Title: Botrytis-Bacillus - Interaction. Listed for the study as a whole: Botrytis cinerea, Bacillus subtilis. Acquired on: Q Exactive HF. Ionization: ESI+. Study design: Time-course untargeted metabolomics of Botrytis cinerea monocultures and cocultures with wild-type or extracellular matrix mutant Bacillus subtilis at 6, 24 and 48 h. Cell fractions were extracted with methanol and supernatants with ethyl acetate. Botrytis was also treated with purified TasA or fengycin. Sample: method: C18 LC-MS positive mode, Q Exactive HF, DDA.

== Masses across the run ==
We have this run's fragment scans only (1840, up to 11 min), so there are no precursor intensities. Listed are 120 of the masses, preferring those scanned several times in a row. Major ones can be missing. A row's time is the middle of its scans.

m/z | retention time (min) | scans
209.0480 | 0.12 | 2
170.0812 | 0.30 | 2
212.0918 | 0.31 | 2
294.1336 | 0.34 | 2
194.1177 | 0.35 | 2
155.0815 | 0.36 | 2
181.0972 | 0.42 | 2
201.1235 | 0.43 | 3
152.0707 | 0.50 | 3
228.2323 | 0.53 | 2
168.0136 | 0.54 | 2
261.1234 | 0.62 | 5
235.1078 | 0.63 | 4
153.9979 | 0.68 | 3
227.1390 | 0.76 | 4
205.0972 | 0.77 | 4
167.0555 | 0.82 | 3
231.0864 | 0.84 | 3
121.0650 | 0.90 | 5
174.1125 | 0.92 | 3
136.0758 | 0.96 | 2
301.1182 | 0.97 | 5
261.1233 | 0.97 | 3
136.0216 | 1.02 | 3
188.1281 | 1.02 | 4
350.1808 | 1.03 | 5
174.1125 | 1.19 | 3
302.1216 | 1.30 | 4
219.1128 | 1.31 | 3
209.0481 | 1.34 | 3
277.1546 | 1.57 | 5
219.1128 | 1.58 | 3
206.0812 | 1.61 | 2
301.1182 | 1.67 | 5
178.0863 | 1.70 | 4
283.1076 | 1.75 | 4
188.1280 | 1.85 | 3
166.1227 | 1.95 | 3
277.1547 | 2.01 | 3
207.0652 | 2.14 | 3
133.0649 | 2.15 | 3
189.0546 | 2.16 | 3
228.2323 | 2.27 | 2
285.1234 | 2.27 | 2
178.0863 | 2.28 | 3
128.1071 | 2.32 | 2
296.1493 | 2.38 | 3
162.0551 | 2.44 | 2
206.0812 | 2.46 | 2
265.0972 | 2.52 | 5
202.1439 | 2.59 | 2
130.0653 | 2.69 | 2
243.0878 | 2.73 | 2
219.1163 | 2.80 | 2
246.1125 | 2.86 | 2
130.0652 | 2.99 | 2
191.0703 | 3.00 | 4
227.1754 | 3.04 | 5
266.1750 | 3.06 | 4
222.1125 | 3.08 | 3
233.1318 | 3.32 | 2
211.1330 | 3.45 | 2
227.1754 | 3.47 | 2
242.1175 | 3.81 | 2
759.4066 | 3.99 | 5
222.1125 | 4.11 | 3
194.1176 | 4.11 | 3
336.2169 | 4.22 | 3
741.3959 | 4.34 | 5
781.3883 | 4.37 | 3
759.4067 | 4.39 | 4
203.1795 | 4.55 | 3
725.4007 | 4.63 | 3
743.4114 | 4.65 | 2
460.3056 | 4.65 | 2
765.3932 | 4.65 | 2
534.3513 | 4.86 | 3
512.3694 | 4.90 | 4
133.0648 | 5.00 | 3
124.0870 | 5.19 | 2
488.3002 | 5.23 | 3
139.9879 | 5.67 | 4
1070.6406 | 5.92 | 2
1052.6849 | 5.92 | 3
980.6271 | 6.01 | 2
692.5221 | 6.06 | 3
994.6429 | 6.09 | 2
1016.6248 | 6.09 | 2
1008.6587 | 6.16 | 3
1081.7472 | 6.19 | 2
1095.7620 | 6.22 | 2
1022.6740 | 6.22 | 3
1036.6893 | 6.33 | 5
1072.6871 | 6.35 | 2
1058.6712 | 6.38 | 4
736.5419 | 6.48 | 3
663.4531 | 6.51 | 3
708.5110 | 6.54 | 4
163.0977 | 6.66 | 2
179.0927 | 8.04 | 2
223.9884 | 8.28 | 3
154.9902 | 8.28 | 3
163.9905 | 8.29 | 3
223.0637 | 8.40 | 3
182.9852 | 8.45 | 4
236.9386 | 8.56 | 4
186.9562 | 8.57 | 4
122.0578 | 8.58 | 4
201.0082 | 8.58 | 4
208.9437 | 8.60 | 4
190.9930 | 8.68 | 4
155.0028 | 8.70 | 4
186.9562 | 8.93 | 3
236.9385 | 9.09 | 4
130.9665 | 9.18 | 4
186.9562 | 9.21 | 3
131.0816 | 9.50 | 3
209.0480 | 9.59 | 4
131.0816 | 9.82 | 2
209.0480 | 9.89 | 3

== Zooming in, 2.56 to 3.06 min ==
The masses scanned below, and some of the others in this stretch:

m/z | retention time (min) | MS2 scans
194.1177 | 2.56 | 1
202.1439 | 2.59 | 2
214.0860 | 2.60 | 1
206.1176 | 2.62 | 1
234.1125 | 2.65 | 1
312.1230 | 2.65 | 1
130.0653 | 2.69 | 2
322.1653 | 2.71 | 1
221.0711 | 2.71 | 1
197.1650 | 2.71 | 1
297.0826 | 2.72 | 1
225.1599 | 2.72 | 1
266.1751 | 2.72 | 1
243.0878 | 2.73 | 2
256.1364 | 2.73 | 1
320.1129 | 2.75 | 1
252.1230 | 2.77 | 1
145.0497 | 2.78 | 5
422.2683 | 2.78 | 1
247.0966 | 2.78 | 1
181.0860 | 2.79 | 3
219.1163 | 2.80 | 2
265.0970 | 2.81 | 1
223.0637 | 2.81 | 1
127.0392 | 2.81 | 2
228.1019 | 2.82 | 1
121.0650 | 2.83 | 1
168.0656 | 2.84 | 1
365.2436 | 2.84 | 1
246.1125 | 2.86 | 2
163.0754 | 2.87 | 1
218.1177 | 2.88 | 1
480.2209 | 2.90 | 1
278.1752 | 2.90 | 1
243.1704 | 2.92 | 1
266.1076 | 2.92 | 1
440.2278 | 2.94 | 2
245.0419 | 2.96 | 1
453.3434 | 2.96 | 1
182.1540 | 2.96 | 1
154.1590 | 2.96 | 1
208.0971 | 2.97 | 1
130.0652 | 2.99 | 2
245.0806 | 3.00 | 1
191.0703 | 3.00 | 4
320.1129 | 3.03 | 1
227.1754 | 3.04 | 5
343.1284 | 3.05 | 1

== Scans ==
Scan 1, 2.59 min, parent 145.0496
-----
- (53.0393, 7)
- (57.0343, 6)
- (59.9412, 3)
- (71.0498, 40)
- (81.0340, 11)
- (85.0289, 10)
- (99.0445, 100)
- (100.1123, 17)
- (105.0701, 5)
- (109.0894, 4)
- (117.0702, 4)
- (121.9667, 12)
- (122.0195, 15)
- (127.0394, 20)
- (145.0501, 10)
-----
Composition C6H9O4+; not identified further. May be an in-source fragment. (p = 1.00).
Peaks:
- 53.0393 C4H5+ loss of C2H4O4
- 57.0343 C3H5O+ loss of C3H4O3
- 71.0498 C4H7O+ loss of C2H2O3
- 81.0340 C5H5O+ loss of CH2O2 + H2O
- 85.0289 C4H5O2+ loss of C2H4O2
- 99.0445 C5H7O2+ loss of CH2O2
- 127.0394 C6H7O3+ loss of H2O
- 145.0501 precursor

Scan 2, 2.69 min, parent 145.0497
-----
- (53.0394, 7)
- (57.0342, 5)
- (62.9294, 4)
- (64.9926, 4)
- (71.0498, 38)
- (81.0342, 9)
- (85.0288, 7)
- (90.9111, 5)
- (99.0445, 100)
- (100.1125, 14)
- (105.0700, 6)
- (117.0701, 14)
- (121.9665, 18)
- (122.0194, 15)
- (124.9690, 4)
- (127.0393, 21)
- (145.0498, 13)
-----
Composition C6H9O4+; not identified further. May be an in-source fragment. (p = 1.00).
Peaks:
- 53.0394 C4H5+ loss of C2H4O4
- 57.0342 C3H5O+ loss of C3H4O3
- 71.0498 C4H7O+ loss of C2H2O3
- 81.0342 C5H5O+ loss of CH2O2 + H2O
- 85.0288 C4H5O2+ loss of C2H4O2
- 99.0445 C5H7O2+ loss of CH2O2
- 127.0393 C6H7O3+ loss of H2O
- 145.0498 precursor

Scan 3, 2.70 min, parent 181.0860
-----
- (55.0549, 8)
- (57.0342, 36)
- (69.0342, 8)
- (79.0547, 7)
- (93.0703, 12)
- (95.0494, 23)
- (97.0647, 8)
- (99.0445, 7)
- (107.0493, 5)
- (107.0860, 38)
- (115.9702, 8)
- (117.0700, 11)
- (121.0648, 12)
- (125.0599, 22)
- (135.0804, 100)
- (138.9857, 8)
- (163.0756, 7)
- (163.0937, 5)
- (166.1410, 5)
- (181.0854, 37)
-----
Composition C10H13O3+; not identified further. (p = 1.00).
Peaks:
- 55.0549 C4H7+
- 57.0342 C3H5O+
- 69.0342 C4H5O+
- 79.0547 C6H7+
- 93.0703 C7H9+ loss of C3H4O3
- 95.0494 C6H7O+ loss of C4H6O2
- 97.0647 C6H9O+ loss of C4H4O2
- 99.0445 C5H7O2+ loss of C5H6O
- 107.0493 C7H7O+ loss of C3H6O2
- 107.0860 C8H11+ loss of C2H2O3
- 117.0700 C9H9+ loss of CH2O2 + H2O
- 121.0648 C8H9O+ loss of C2H4O2
- 125.0599 C7H9O2+ loss of C3H4O
- 135.0804 C9H11O+ loss of CH2O2
- 163.0756 C10H11O2+ loss of H2O
- 181.0854 precursor

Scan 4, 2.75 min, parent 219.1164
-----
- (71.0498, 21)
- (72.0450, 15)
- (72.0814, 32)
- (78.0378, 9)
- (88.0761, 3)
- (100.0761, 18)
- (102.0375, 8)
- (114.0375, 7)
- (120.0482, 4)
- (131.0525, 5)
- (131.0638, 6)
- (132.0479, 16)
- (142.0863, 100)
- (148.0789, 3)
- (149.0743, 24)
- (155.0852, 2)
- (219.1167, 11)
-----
Likely formula C9H18N2O2S ([M+H]+, ion C9H19N2O2S+). (p = 0.98).
Candidates for C9H18N2O2S [M+H]+, with the chance of each:
- CC(C)C(=O)NCCC(=O)NCCS (in silico) 16%
- N-[3-oxo-3-(2-sulfanylethylamino)propyl]butanamide, CCCC(=O)NCCC(=O)NCCS 8%
- other 76%
Peaks:
- 71.0498 C4H7O+
- 72.0450 C3H6NO+
- 72.0814 C4H10N+
- 78.0378 C2H8NS+
- 100.0761 C5H10NO+
- 102.0375 C4H8NS+
- 114.0375 C5H8NS+
- 120.0482 C4H10NOS+ loss of C5H9NO
- 131.0525 C6H11OS+ loss of C3H8N2O
- 131.0638 C5H11N2S+ loss of C4H8O2
- 132.0479 C5H10NOS+ loss of C4H9NO
- 142.0863 C7H12NO2+ loss of C2H7NS
- 149.0743 C5H13N2OS+ loss of C4H6O
- 219.1167 precursor

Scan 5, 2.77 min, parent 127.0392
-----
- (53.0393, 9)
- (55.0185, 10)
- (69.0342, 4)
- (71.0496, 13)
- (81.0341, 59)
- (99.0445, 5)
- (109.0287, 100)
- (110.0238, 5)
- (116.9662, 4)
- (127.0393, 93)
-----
Composition C6H7O3+; not identified further. (p = 1.00).
Peaks:
- 53.0393 C4H5+ loss of C2H2O3
- 55.0185 C3H3O+ loss of C3H4O2
- 71.0496 C4H7O+ loss of C2O2
- 81.0341 C5H5O+ loss of CH2O2
- 99.0445 C5H7O2+ loss of CO
- 109.0287 C6H5O2+ loss of H2O
- 127.0393 precursor

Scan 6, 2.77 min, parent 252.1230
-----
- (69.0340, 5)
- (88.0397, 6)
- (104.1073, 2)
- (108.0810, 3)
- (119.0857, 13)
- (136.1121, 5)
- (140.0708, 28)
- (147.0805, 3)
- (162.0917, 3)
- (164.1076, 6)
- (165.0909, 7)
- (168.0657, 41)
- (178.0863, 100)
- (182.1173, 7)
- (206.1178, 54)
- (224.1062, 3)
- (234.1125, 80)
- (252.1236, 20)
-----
Composition C13H18NO4+; not identified further. (p = 1.00).
Peaks:
- 69.0340 C4H5O+
- 88.0397 C3H6NO2+
- 119.0857 C9H11+
- 136.1121 C9H14N+
- 140.0708 C7H10NO2+
- 164.1076 C10H14NO+ loss of C3H4O3
- 165.0909 C10H13O2+ loss of C3H5NO2
- 168.0657 C8H10NO3+ loss of C5H8O
- 178.0863 C10H12NO2+ loss of C3H6O2
- 182.1173 C10H16NO2+ loss of C3H2O2
- 206.1178 C12H16NO2+ loss of CH2O2
- 234.1125 C13H16NO3+ loss of H2O
- 252.1236 precursor

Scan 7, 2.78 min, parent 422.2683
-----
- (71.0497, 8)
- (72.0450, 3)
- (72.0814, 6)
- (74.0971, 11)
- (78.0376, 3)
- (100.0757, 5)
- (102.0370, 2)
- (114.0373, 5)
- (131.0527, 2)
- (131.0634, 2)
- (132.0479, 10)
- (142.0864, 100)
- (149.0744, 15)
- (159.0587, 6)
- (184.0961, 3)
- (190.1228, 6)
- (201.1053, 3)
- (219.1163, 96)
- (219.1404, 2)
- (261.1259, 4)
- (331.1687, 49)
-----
Candidate ion formulas, none certain: C19H40N3O5S+ 0.43. By mass alone: 142.0864 C7H12NO2+, 100.0757 C5H10NO+, 74.0971 C4H12N+, 72.0814 C4H10N+, 71.0497 C4H7O+.

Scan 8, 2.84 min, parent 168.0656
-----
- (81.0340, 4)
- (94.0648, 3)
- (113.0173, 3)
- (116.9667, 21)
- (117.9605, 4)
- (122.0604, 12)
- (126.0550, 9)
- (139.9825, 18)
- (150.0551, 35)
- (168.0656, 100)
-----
Likely formula C8H9NO3 ([M+H]+, ion C8H10NO3+). (p = 0.97).
Candidates for C8H9NO3 [M+H]+, with the chance of each:
- Pyridoxal, Cc1ncc(CO)c(C=O)c1O 18%
- other 82%
Peaks:
- 81.0340 C5H5O+ loss of C3H5NO2
- 94.0648 C6H8N+ loss of C2H2O3
- 122.0604 C7H8NO+ loss of CH2O2
- 126.0550 C6H8NO2+ loss of C2H2O
- 150.0551 C8H8NO2+ loss of H2O
- 168.0656 precursor

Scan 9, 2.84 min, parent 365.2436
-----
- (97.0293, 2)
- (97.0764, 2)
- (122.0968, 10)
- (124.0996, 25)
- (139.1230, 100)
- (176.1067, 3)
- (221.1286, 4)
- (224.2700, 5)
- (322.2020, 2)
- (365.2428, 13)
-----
Composition C20H33N2O4+; not identified further. (p = 0.93).
Peaks:
- 122.0968 C8H12N+
- 139.1230 C8H15N2+
- 365.2428 precursor

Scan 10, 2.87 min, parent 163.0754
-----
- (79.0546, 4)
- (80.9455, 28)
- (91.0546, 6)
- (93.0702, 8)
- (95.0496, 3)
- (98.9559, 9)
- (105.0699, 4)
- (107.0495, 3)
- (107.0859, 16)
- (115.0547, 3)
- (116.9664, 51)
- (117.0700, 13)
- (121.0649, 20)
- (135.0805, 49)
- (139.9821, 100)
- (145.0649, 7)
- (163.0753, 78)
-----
Composition C10H11O2+; not identified further. A better scan would help confirm this. Some main peaks are unassigned, so the spectrum may be mixed.

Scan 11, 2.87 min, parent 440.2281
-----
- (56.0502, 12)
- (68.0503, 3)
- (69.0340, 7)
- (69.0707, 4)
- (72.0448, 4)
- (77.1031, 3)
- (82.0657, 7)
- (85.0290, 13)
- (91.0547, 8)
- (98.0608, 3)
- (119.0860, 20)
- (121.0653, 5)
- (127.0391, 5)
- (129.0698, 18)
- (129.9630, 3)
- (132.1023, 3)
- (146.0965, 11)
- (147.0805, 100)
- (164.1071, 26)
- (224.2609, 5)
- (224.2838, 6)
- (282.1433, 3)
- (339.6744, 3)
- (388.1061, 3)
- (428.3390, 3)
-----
Best ion formula, uncertain: C22H34NO8+. (p = 0.67).
Peaks:
- 56.0502 C3H6N+
- 69.0340 C4H5O+
- 69.0707 C5H9+
- 82.0657 C5H8N+
- 85.0290 C4H5O2+
- 91.0547 C7H7+
- 119.0860 C9H11+
- 121.0653 C8H9O+
- 127.0391 C6H7O3+
- 129.0698 C10H9+
- 146.0965 C10H12N+
- 147.0805 C10H11O+
- 164.1071 C10H14NO+

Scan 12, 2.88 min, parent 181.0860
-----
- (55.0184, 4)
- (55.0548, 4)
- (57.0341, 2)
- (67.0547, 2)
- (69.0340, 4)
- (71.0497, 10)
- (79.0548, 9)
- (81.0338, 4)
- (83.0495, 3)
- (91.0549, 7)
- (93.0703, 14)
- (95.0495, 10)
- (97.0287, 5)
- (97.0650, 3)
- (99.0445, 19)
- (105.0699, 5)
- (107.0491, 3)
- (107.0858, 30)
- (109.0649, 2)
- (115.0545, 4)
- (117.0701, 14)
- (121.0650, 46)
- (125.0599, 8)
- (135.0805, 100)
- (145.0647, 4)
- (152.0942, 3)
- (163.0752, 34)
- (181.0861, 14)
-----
Composition C10H13O3+; not identified further. (p = 1.00).
Peaks:
- 55.0184 C3H3O+
- 71.0497 C4H7O+
- 79.0548 C6H7+
- 91.0549 C7H7+ loss of C3H6O3
- 93.0703 C7H9+ loss of C3H4O3
- 95.0495 C6H7O+ loss of C4H6O2
- 97.0287 C5H5O2+ loss of C5H8O
- 99.0445 C5H7O2+ loss of C5H6O
- 105.0699 C8H9+ loss of C2H4O3
- 107.0858 C8H11+ loss of C2H2O3
- 117.0701 C9H9+ loss of CH2O2 + H2O
- 121.0650 C8H9O+ loss of C2H4O2
- 125.0599 C7H9O2+ loss of C3H4O
- 135.0805 C9H11O+ loss of CH2O2
- 163.0752 C10H11O2+ loss of H2O
- 181.0861 precursor

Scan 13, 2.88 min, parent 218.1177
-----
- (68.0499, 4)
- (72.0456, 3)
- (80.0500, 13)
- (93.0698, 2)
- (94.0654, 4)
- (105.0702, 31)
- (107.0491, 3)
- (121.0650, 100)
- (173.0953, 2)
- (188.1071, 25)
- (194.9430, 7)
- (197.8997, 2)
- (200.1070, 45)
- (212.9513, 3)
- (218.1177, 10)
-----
Likely formula C13H15NO2 ([M+H]+, ion C13H16NO2+). (p = 0.88).
Candidates for C13H15NO2 [M+H]+, with the chance of each:
- OCc1cccn1CCc1ccc(O)cc1 (in silico) 14%
- [4-[[3-(hydroxymethyl)pyrrol-1-yl]methyl]phenyl]methanol, OCc1ccc(Cn2ccc(CO)c2)cc1 5%
- other 81%
Peaks:
- 68.0499 C4H6N+
- 80.0500 C5H6N+
- 94.0654 C6H8N+
- 105.0702 C8H9+
- 121.0650 C8H9O+ loss of C5H7NO
- 188.1071 C12H14NO+ loss of CH2O
- 200.1070 C13H14NO+ loss of H2O
- 218.1177 precursor

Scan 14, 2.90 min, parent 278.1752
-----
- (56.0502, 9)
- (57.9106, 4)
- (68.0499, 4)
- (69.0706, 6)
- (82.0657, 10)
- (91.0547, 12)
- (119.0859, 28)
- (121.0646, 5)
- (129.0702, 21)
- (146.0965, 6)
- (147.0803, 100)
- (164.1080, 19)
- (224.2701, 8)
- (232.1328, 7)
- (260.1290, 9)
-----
Composition C16H24NO3+; not identified further. (p = 1.00).
Peaks:
- 56.0502 C3H6N+
- 68.0499 C4H6N+
- 69.0706 C5H9+
- 82.0657 C5H8N+
- 91.0547 C7H7+
- 119.0859 C9H11+
- 121.0646 C8H9O+
- 129.0702 C10H9+
- 146.0965 C10H12N+
- 147.0803 C10H11O+
- 164.1080 C10H14NO+
- 232.1328 C14H18NO2+ loss of C2H6O

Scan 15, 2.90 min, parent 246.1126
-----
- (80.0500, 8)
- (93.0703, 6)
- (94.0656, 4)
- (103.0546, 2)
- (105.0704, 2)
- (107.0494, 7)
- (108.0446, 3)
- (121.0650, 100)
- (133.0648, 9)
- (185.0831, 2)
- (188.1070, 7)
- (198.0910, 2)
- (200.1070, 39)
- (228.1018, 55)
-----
Composition C14H16NO3+; not identified further. (p = 1.00).
Peaks:
- 80.0500 C5H6N+
- 93.0703 C7H9+
- 94.0656 C6H8N+
- 107.0494 C7H7O+
- 121.0650 C8H9O+
- 133.0648 C9H9O+
- 188.1070 C12H14NO+ loss of C2H2O2
- 200.1070 C13H14NO+ loss of CH2O2
- 228.1018 C14H14NO2+ loss of H2O

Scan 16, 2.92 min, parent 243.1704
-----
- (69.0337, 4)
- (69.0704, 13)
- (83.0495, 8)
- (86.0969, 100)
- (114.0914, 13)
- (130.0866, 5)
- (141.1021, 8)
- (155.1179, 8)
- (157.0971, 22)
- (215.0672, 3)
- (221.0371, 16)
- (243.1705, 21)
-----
Likely formula C12H22N2O3 ([M+H]+, ion C12H23N2O3+). (p = 0.91).
Peaks:
- 69.0704 C5H9+
- 83.0495 C5H7O+
- 86.0969 C5H12N+
- 114.0914 C6H12NO+
- 130.0866 C6H12NO2+
- 141.1021 C7H13N2O+
- 155.1179 C8H15N2O+ loss of C4H8O2
- 157.0971 C7H13N2O2+ loss of C5H10O
- 243.1705 precursor

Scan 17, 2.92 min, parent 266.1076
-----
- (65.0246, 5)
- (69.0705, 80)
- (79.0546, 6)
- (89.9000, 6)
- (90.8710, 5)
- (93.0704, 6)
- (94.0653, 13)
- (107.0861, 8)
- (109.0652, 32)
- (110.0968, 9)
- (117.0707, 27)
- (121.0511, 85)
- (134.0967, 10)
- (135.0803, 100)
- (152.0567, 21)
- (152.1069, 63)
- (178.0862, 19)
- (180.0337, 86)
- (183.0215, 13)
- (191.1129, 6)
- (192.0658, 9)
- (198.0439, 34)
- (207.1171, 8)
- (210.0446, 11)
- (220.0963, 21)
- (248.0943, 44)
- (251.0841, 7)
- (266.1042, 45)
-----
Candidate ion formulas, none certain: C11H16N5OS+ 0.52. The first would be C11H15N5OS as [M+H]+. Under C11H16N5OS+: assigned product ions: 210.0446 C7H8N5OS+, 198.0439 C6H8N5OS+, 180.0337 C6H6N5S+, 152.1069 C9H14NO+, 152.0567 C5H6N5O+, 134.0967 C9H12N+, 121.0511 C5H5N4+, 110.0968 C7H12N+, 109.0652 C7H9O+, 107.0861 C8H11+, 94.0653 C6H8N+, 93.0704 C7H9+, 79.0546 C6H7+, 69.0705 C5H9+. Losses from the precursor: C4H8 to 210.0446.

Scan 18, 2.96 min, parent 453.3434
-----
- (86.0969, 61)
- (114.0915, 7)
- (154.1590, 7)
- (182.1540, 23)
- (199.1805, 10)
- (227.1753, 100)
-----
Composition C24H45N4O4+; not identified further. (p = 0.99).
Peaks:
- 86.0969 C5H12N+
- 114.0915 C6H12NO+
- 154.1590 C10H20N+
- 182.1540 C11H20NO+
- 199.1805 C11H23N2O+
- 227.1753 C12H23N2O2+

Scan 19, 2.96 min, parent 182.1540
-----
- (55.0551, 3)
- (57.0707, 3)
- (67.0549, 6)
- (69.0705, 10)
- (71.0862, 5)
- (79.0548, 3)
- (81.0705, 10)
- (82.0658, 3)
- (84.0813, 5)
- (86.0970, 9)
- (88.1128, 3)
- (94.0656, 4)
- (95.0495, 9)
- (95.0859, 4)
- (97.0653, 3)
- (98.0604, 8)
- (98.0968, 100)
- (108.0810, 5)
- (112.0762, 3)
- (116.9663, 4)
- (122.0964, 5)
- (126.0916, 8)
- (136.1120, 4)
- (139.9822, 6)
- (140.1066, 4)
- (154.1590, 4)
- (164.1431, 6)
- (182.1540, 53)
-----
Composition C11H20NO+; not identified further. May be an in-source fragment. (p = 0.97).
Peaks:
- 67.0549 C5H7+
- 69.0705 C5H9+
- 71.0862 C5H11+
- 81.0705 C6H9+
- 84.0813 C5H10N+ loss of C6H10O
- 86.0970 C5H12N+ loss of C6H8O
- 94.0656 C6H8N+ loss of C5H12O
- 95.0495 C6H7O+ loss of C5H13N
- 98.0604 C5H8NO+ loss of C6H12
- 98.0968 C6H12N+ loss of C5H8O
- 108.0810 C7H10N+ loss of C4H10O
- 122.0964 C8H12N+ loss of C3H8O
- 126.0916 C7H12NO+ loss of C4H8
- 136.1120 C9H14N+ loss of C2H6O
- 164.1431 C11H18N+ loss of H2O
- 182.1540 precursor

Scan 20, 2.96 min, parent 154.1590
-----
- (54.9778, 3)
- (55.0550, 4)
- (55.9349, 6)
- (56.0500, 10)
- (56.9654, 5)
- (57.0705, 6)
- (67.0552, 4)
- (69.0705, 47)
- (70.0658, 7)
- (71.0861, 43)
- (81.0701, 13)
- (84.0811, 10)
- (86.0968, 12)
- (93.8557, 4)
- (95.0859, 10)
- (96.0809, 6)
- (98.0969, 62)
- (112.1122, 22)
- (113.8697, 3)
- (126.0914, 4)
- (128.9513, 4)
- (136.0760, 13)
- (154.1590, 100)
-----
Composition C10H20N+; not identified further. (p = 1.00).
Peaks:
- 55.0550 C4H7+ loss of C6H13N
- 56.0500 C3H6N+ loss of C7H14
- 57.0705 C4H9+ loss of C6H11N
- 67.0552 C5H7+ loss of C5H13N
- 69.0705 C5H9+ loss of C5H11N
- 70.0658 C4H8N+ loss of C6H12
- 71.0861 C5H11+ loss of C5H9N
- 81.0701 C6H9+ loss of C4H11N
- 84.0811 C5H10N+ loss of C5H10
- 86.0968 C5H12N+ loss of C5H8
- 95.0859 C7H11+ loss of C3H9N
- 96.0809 C6H10N+ loss of C4H10
- 98.0969 C6H12N+ loss of C4H8
- 112.1122 C7H14N+ loss of C3H6
- 154.1590 precursor

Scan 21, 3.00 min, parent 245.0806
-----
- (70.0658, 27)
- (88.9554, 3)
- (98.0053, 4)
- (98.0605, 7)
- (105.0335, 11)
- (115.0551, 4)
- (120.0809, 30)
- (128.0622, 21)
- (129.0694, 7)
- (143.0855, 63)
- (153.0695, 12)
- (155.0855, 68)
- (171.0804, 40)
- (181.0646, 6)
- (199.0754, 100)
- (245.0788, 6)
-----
Formula only (level 4): C14H12O4, [M+H]+.
Peaks:
- 105.0335 C7H5O+
- 115.0551 C9H7+
- 128.0622 C10H8+•
- 129.0694 C10H9+
- 143.0855 C11H11+
- 153.0695 C12H9+ loss of C2H4O4
- 155.0855 C12H11+ loss of C2H2O4
- 171.0804 C12H11O+ loss of C2H2O3
- 181.0646 C13H9O+ loss of CH2O2 + H2O
- 199.0754 C13H11O2+ loss of CH2O2
- 245.0788 precursor

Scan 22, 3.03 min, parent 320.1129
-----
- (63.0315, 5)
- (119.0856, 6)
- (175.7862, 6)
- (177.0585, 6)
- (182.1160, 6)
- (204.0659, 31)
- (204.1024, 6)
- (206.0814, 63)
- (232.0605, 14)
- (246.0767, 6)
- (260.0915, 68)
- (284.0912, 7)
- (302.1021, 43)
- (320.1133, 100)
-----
Likely formula C16H17NO6 ([M+H]+, ion C16H18NO6+). (p = 0.97).
Peaks:
- 119.0856 C9H11+
- 204.0659 C11H10NO3+
- 204.1024 C12H14NO2+
- 206.0814 C11H12NO3+
- 232.0605 C12H10NO4+ loss of C4H8O2
- 246.0767 C13H12NO4+ loss of C3H6O2
- 260.0915 C14H14NO4+ loss of C2H4O2
- 302.1021 C16H16NO5+ loss of H2O
- 320.1133 precursor

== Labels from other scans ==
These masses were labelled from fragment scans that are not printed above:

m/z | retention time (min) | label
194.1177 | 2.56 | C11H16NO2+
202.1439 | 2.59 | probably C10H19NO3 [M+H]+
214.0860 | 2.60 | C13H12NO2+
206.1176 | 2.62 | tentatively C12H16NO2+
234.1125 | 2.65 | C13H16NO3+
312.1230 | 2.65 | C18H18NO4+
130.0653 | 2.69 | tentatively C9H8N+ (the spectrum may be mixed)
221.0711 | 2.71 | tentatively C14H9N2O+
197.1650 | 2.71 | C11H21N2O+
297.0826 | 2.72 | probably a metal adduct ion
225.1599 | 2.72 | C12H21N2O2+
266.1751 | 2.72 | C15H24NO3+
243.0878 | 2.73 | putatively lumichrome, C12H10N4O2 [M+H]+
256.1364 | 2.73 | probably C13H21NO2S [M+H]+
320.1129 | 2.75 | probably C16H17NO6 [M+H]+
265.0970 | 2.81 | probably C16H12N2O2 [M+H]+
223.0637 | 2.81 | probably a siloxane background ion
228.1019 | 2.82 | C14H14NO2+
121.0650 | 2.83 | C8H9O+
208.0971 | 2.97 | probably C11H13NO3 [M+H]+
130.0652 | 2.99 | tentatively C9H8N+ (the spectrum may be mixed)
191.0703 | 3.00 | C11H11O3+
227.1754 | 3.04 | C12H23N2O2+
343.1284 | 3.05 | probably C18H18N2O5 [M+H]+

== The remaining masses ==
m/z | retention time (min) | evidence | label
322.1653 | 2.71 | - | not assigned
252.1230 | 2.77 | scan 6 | C13H18NO4+
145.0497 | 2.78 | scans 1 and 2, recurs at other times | C6H9O4+ (perhaps background, or a peak's tail)
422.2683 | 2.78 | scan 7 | not assigned
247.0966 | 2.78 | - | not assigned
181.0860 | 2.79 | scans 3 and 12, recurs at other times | C10H13O3+ (perhaps background, or a peak's tail)
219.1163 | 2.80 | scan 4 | probably C9H18N2O2S [M+H]+
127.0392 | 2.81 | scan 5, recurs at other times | C6H7O3+ (perhaps background, or a peak's tail)
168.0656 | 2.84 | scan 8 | probably C8H9NO3 [M+H]+
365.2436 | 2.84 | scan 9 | C20H33N2O4+
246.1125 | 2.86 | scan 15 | C14H16NO3+
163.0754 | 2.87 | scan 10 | probably C10H11O2+ (the spectrum may be mixed)
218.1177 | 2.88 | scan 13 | probably C13H15NO2 [M+H]+
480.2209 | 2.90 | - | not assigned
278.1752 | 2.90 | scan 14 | C16H24NO3+
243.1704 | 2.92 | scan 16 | probably C12H22N2O3 [M+H]+
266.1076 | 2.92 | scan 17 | not assigned
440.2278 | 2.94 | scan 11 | tentatively C22H34NO8+
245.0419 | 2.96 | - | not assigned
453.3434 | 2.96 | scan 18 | C24H45N4O4+
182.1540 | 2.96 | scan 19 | C11H20NO+
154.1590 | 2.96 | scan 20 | C10H20N+
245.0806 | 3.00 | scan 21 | probably C14H12O4 [M+H]+
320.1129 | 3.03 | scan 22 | probably C16H17NO6 [M+H]+